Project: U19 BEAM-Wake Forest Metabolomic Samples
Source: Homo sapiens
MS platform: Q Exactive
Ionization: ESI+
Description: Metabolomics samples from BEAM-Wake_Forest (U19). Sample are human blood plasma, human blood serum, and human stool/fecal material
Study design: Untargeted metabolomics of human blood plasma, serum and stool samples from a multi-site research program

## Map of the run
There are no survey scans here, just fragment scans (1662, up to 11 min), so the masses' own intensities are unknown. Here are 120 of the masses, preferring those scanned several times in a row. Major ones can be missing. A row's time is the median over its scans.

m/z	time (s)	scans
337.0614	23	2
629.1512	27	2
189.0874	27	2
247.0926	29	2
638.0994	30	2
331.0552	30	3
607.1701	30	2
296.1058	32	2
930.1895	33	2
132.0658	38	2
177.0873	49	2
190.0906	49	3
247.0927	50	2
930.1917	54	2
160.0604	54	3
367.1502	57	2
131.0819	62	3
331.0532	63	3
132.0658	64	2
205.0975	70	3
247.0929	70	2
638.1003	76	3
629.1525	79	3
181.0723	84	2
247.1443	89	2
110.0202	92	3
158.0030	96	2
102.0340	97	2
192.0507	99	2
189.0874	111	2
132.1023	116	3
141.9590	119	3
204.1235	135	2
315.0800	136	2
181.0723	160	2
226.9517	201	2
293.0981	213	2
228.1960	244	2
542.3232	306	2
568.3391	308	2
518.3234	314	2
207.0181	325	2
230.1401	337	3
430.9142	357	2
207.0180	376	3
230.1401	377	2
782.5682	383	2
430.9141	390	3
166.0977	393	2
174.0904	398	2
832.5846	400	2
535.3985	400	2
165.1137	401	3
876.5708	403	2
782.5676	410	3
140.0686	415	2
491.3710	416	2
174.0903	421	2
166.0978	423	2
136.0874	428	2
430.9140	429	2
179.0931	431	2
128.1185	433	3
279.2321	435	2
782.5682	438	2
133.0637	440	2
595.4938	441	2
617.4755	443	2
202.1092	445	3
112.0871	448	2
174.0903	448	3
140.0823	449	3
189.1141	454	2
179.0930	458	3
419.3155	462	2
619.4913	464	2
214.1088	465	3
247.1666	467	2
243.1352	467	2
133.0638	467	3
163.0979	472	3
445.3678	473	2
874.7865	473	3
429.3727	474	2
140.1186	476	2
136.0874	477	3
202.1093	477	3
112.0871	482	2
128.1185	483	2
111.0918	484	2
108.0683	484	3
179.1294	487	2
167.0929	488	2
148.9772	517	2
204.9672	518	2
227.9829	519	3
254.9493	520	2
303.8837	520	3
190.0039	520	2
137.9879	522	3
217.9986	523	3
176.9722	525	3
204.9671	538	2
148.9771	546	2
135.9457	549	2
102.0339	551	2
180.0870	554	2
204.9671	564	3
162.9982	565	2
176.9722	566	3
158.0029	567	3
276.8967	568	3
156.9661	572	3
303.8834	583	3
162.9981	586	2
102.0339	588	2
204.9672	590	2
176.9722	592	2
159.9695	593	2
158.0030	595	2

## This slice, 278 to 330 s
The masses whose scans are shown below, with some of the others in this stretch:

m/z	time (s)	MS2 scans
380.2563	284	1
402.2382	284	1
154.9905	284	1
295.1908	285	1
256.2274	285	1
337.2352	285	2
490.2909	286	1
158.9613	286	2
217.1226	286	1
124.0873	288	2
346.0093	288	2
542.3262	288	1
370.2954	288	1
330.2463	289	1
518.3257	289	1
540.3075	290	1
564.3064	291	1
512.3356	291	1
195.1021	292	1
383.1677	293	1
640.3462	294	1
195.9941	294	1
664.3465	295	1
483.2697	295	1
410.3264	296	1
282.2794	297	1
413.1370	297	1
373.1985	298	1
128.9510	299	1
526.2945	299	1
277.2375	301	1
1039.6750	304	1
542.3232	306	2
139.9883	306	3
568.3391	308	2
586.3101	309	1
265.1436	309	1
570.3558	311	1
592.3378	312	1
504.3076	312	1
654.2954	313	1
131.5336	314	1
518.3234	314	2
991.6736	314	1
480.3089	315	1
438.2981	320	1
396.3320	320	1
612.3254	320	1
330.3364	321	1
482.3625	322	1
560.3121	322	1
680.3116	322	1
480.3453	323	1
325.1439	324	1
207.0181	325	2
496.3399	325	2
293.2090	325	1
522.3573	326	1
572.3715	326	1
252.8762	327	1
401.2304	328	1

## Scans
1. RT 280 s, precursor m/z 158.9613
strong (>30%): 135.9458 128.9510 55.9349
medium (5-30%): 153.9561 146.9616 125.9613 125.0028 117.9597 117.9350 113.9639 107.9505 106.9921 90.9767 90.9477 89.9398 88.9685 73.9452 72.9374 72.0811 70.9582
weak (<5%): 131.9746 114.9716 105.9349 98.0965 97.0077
Likely salt cluster ion.

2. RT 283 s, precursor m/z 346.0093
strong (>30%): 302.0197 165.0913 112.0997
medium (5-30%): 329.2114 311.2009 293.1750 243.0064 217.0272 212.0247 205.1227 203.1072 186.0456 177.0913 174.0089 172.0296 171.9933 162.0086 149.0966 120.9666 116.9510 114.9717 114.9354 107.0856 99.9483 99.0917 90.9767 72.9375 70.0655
Likely iron adduct ion: FeC10H14N2O8+. This scan alone may not settle the call.

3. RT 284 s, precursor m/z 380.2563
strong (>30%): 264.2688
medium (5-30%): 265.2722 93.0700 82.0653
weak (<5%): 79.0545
Probably SPBP 18:1;O2, C18H38NO5P, as [M+H]+. Much of the strong signal is not assigned to this ion.

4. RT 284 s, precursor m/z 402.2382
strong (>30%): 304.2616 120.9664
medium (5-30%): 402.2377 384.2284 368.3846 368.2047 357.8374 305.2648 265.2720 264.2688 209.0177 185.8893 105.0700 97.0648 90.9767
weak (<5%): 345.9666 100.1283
Comes out with scan 3, and the two masses fit one molecule, C18H38NO5P, as [M+H]+ there and [M+Na]+ here. So this ion is probably C18H38NNaO5P+.

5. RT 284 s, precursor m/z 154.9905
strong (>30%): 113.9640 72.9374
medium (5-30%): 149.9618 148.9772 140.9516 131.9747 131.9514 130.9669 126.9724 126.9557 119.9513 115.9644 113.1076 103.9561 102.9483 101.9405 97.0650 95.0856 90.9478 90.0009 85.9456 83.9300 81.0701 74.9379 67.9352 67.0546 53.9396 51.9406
Likely inorganic or metal-containing ion.

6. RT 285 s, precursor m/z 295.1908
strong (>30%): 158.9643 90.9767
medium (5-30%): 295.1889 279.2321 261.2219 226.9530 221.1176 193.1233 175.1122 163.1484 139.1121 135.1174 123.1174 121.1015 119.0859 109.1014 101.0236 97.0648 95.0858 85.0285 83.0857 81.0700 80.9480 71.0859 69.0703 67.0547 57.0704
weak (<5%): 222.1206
Composition C17H27O4+; not identified further. This scan alone may not settle the call. Much of the strong signal is not assigned to this ion.

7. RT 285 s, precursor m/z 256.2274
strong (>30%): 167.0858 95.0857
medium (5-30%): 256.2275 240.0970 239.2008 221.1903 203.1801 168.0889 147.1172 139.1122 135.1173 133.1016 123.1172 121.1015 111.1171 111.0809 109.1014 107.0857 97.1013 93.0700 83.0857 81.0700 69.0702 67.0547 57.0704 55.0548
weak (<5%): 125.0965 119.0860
C15H30NO2+; most likely C15H26O2 as [M+NH4]+. No structure assigned. This scan alone may not settle the call.
Assigned peaks:
- 55.0548 C4H7+
- 57.0704 C4H9+ loss of C11H21NO2
- 67.0547 C5H7+ loss of C10H23NO2
- 69.0702 C5H9+ loss of C10H21NO2
- 81.0700 C6H9+ loss of C9H21NO2
- 83.0857 C6H11+ loss of C9H19NO2
- 93.0700 C7H9+
- 95.0857 C7H11+ loss of C8H19NO2
- 97.1013 C7H13+ loss of C8H17NO2
- 107.0857 C8H11+
- 109.1014 C8H13+ loss of C7H17NO2
- 111.0809 C7H11O+ loss of C8H19NO
- 111.1171 C8H15+ loss of C7H15NO2
- 119.0860 C9H11+
- 121.1015 C9H13+
- 123.1172 C9H15+ loss of C6H15NO2
- 125.0965 C8H13O+ loss of C7H17NO
- 133.1016 C10H13+
- 135.1173 C10H15+
- 139.1122 C9H15O+ loss of C6H15NO
- 203.1801 C15H23+ loss of 2 H2O + NH3
- 221.1903 C15H25O+ loss of H2O + NH3
- 239.2008 C15H27O2+ loss of NH3
- 256.2275 C15H30NO2+ (precursor)

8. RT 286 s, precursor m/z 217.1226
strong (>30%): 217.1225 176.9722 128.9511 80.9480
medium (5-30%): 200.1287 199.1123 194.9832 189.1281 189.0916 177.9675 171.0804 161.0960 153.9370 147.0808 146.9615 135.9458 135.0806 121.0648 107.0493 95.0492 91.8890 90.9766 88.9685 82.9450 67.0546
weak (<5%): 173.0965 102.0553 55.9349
Composition C14H17O2+; not identified further. This scan alone may not settle the call. Much of the strong signal is not assigned to this ion.

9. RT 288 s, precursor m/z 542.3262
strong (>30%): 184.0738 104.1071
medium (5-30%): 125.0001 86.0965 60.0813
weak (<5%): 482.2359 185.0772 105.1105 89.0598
LPC 20:5, C28H48NO7P, [M+H]+; lysophosphatidylcholine by its class-specific fragments.
Assigned peaks:
- 60.0813 C3H10N+
- 86.0965 C5H12N+
- 104.1071 C5H14NO+
- 125.0001 C2H6O4P+
- 184.0738 C5H15NO4P+

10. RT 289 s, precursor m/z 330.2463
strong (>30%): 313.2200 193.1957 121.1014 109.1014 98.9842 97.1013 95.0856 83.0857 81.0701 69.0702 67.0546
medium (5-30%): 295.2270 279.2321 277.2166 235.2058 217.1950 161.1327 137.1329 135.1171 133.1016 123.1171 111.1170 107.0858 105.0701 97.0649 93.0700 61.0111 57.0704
Losses from the precursor: NH3 to 313.2200. Tentative formulas, best first: C18H36NO2S+ 0.52. The first would be C18H35NO2S as [M+H]+. Under C18H36NO2S+: assigned product ions: 313.2200 C18H33O2S+, 279.2321 C18H31O2+, 235.2058 C16H27O+, 217.1950 C16H25+, 193.1957 C14H25+, 161.1327 C12H17+, 137.1329 C10H17+, 135.1171 C10H15+, 133.1016 C10H13+, 123.1171 C9H15+, 121.1014 C9H13+, 111.1170 C8H15+, 109.1014 C8H13+, 107.0858 C8H11+, 105.0701 C8H9+, 97.1013 C7H13+, 97.0649 C6H9O+, 95.0856 C7H11+, 93.0700 C7H9+, 83.0857 C6H11+, 81.0701 C6H9+, 69.0702 C5H9+, 67.0546 C5H7+, 61.0111 C2H5S+, 57.0704 C4H9+. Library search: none.

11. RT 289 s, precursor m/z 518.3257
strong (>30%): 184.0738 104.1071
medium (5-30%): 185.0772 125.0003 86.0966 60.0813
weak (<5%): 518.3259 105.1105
[M+H]+ of LPC 18:3, C26H48NO7P (rule-based lipid annotation).
Assigned peaks:
- 60.0813 C3H10N+
- 86.0966 C5H12N+
- 104.1071 C5H14NO+
- 125.0003 C2H6O4P+
- 184.0738 C5H15NO4P+
- 518.3259 C26H49NO7P+ (precursor)

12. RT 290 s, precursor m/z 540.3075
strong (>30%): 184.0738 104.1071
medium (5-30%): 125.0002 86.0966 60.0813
Elutes with scan 11, and the two masses fit one molecule, C26H48NO7P, as [M+H]+ there and [M+Na]+ here. The ion is then C26H48NNaO7P+.
Assigned peaks:
- 60.0813 C3H10N+
- 86.0966 C5H12N+
- 104.1071 C5H14NO+

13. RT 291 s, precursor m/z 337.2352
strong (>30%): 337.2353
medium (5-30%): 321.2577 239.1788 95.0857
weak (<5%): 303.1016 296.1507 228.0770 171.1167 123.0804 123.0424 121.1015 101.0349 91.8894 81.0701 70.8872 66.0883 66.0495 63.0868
Composition C18H34NaO4+; not identified further. Another ion of the same compound would help confirm this.

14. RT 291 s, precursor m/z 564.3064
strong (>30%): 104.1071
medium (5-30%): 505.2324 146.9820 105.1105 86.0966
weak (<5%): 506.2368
Comes out with scan 9, and together they fit one molecule, C28H48NO7P, as [M+H]+ there and [M+Na]+ here. A weak lead: LPC 20:5, C28H48NO7P, [M+Na]+.
Assigned peaks:
- 86.0966 C5H12N+
- 104.1071 C5H14NO+
- 146.9820 C2H5NaO4P+
- 505.2324 C25H39NaO7P+ loss of C3H9N

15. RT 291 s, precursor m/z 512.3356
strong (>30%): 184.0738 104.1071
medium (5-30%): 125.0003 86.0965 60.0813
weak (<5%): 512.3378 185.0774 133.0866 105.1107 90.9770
A weak lead: LPC 16:0;O, C24H50NO8P, [M+H]+.
Assigned peaks:
- 60.0813 C3H10N+
- 86.0965 C5H12N+
- 104.1071 C5H14NO+
- 125.0003 C2H6O4P+
- 184.0738 C5H15NO4P+
- 512.3378 C24H51NO8P+ (precursor)

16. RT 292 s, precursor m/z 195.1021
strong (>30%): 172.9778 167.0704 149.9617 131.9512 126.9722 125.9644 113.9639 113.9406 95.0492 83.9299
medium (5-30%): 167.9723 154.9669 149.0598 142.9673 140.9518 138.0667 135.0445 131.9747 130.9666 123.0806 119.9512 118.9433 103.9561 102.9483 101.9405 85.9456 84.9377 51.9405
C11H15O3+; most likely C11H14O3 as [M+H]+. No structure assigned. Much of the strong signal is not assigned to this ion.

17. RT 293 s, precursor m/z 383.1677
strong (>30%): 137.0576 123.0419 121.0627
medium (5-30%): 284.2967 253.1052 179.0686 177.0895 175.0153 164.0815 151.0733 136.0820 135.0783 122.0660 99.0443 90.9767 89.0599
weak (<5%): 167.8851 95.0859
Tentative formulas, best first: C17H28NaO8+ 0.59. The first would be C17H28O8 as [M+Na]+. Under C17H28NaO8+: fragments: 253.1052 C11H18NaO5+, 179.0686 C8H12NaO3+, 177.0895 C9H14NaO2+, 151.0733 C7H12NaO2+, 137.0576 C6H10NaO2+, 135.0783 C7H12NaO+, 123.0419 C5H8NaO2+, 121.0627 C6H10NaO+, 99.0443 C5H7O2+, 95.0859 C7H11+, 89.0599 C4H9O2+. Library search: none.

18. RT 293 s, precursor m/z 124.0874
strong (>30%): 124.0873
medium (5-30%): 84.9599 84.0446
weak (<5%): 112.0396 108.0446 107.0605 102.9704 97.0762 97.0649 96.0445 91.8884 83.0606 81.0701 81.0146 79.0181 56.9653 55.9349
Ion formula probably C6H10N3+. This spectrum alone may not be enough to confirm it.

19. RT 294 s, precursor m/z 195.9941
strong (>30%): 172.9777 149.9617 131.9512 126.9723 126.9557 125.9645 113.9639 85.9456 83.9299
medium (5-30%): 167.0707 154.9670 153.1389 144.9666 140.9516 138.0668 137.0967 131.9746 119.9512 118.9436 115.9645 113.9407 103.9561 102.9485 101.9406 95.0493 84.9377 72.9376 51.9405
Likely inorganic or metal-containing ion.

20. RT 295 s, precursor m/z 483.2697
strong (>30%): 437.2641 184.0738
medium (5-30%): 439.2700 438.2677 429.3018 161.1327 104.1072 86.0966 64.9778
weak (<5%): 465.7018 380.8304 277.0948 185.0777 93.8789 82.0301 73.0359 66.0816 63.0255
Losses from the precursor: CH2O2 to 437.2641. Tentative formulas, best first: C24H39N2O8+ 0.64. The first would be C24H38N2O8 as [M+H]+. Under C24H39N2O8+: fragments: 437.2641 C23H37N2O6+, 161.1327 C12H17+, 104.1072 C5H14NO+, 86.0966 C5H12N+. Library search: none.

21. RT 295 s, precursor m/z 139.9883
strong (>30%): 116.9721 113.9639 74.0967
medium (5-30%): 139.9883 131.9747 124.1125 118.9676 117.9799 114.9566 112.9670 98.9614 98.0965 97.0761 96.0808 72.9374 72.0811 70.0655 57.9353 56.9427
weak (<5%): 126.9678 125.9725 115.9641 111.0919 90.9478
Likely inorganic or metal-containing ion.

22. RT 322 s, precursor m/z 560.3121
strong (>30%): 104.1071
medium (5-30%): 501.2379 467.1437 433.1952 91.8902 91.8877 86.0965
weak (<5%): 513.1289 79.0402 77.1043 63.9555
A weak lead: LPC 18:1, C26H52NO7P, [M+K]+. Another ion of the same compound would help confirm this.
Assigned peaks:
- 86.0965 C5H12N+
- 104.1071 C5H14NO+
- 501.2379 C23H43KO7P+ loss of C3H9N

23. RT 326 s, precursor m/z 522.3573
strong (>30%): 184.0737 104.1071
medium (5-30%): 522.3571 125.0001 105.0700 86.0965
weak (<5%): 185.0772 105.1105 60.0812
Appears at about the same time as scan 22, and together they fit one molecule, C26H52NO7P, as [M+K]+ there and [M+H]+ here. lysophosphatidylcholine; LPC 18:1; C26H52NO7P; [M+H]+. Double-bond position and branching are not determined.
Assigned peaks:
- 60.0812 C3H10N+
- 86.0965 C5H12N+
- 104.1071 C5H14NO+
- 105.0700 C8H9+
- 125.0001 C2H6O4P+
- 184.0737 C5H15NO4P+
- 522.3571 C26H53NO7P+ (precursor)

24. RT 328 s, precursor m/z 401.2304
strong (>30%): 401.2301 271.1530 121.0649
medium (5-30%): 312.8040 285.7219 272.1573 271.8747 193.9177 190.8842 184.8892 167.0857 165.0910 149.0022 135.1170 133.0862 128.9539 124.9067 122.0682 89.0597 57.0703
Ion formula probably C22H34NaO5+.

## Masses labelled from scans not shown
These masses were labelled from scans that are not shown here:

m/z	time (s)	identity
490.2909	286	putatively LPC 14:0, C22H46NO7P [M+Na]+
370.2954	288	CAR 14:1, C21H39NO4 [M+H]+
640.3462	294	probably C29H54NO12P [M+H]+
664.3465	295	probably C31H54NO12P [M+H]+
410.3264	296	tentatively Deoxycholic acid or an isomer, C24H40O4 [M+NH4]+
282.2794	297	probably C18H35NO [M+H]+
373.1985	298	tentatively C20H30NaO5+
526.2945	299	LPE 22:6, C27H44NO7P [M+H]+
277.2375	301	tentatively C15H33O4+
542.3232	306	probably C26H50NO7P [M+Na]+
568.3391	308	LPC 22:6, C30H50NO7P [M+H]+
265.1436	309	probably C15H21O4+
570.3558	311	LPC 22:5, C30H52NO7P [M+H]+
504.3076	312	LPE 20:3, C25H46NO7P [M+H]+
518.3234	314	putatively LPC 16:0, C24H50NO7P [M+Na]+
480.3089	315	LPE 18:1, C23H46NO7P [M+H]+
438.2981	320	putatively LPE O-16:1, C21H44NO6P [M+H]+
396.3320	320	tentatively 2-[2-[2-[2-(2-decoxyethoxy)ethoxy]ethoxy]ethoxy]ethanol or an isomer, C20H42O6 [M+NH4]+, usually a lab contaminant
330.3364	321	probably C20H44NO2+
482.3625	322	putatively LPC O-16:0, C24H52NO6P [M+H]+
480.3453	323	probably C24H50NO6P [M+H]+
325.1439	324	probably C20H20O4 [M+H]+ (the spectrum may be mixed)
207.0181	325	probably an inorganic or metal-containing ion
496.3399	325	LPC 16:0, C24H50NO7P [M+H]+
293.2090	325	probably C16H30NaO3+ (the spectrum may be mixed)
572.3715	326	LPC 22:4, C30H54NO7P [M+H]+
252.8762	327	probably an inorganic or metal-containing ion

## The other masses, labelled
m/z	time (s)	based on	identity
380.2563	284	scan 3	likely SPBP 18:1;O2, C18H38NO5P [M+H]+ (the spectrum may be mixed)
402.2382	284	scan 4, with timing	probably [M+Na]+ of the molecule that gives 380.2563 (likely SPBP 18:1;O2)
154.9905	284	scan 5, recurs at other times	probably an inorganic or metal-containing ion (perhaps background, or a peak's tail)
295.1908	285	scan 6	probably C17H27O4+ (the spectrum may be mixed)
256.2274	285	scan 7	probably C15H26O2 [M+NH4]+
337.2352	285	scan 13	probably C18H34NaO4+
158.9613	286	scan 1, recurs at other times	probably a salt cluster ion (perhaps background, or a peak's tail)
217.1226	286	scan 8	probably C14H17O2+ (the spectrum may be mixed)
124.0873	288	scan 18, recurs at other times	tentatively C6H10N3+ (perhaps background, or a peak's tail)
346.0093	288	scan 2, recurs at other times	probably an iron adduct ion (perhaps background, or a peak's tail)
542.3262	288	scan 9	LPC 20:5, C28H48NO7P [M+H]+
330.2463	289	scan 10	unknown
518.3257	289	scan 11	LPC 18:3, C26H48NO7P [M+H]+
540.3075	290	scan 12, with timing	probably [M+Na]+ of the molecule that gives 518.3257 (LPC 18:3)
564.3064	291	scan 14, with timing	probably [M+Na]+ of the molecule that gives 542.3262 (LPC 20:5)
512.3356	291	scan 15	tentatively LPC 16:0;O, C24H50NO8P [M+H]+
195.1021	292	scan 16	probably C11H14O3 [M+H]+ (the spectrum may be mixed)
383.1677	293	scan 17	unknown
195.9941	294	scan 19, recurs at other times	probably an inorganic or metal-containing ion (perhaps background, or a peak's tail)
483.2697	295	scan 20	unknown
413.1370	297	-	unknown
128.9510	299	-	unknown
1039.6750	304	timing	probably [2M+H]+ of the molecule that gives 542.3232 (C26H50NO7P)
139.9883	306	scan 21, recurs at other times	probably an inorganic or metal-containing ion (perhaps background, or a peak's tail)
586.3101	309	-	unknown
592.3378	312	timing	probably [M+Na]+ of the molecule that gives 570.3558 (LPC 22:5)
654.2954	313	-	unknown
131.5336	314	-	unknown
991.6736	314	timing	probably [2M+H]+ of the molecule that gives 518.3234 (putatively LPC 16:0)
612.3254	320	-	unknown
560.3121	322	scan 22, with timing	probably [M+K]+ of the molecule that gives 522.3573 (LPC 18:1)
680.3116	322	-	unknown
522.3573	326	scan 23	LPC 18:1, C26H52NO7P [M+H]+
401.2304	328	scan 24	tentatively C22H34NaO5+

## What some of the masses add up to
- At 284 s, 2 masses probably come from one molecule, likely SPBP 18:1;O2 (C18H38NO5P): 380.2563 [M+H]+ and 402.2382 [M+Na]+.
- At 288 s, 2 masses probably come from one molecule, LPC 20:5 (C28H48NO7P): 542.3262 [M+H]+ and 564.3064 [M+Na]+.
- At 289 s, 2 masses probably come from one molecule, LPC 18:3 (C26H48NO7P): 518.3257 [M+H]+ and 540.3075 [M+Na]+.
- At 306 s, 2 masses probably come from one molecule, C26H50NO7P: 542.3232 [M+Na]+ and 1039.6750 [2M+H]+.
- At 311 s, 2 masses probably come from one molecule, LPC 22:5 (C30H52NO7P): 570.3558 [M+H]+ and 592.3378 [M+Na]+.
- At 314 s, 2 masses probably come from one molecule, putatively LPC 16:0 (C24H50NO7P): 518.3234 [M+Na]+ and 991.6736 [2M+H]+.
- At 326 s, 2 masses probably come from one molecule, LPC 18:1 (C26H52NO7P): 522.3573 [M+H]+ and 560.3121 [M+K]+.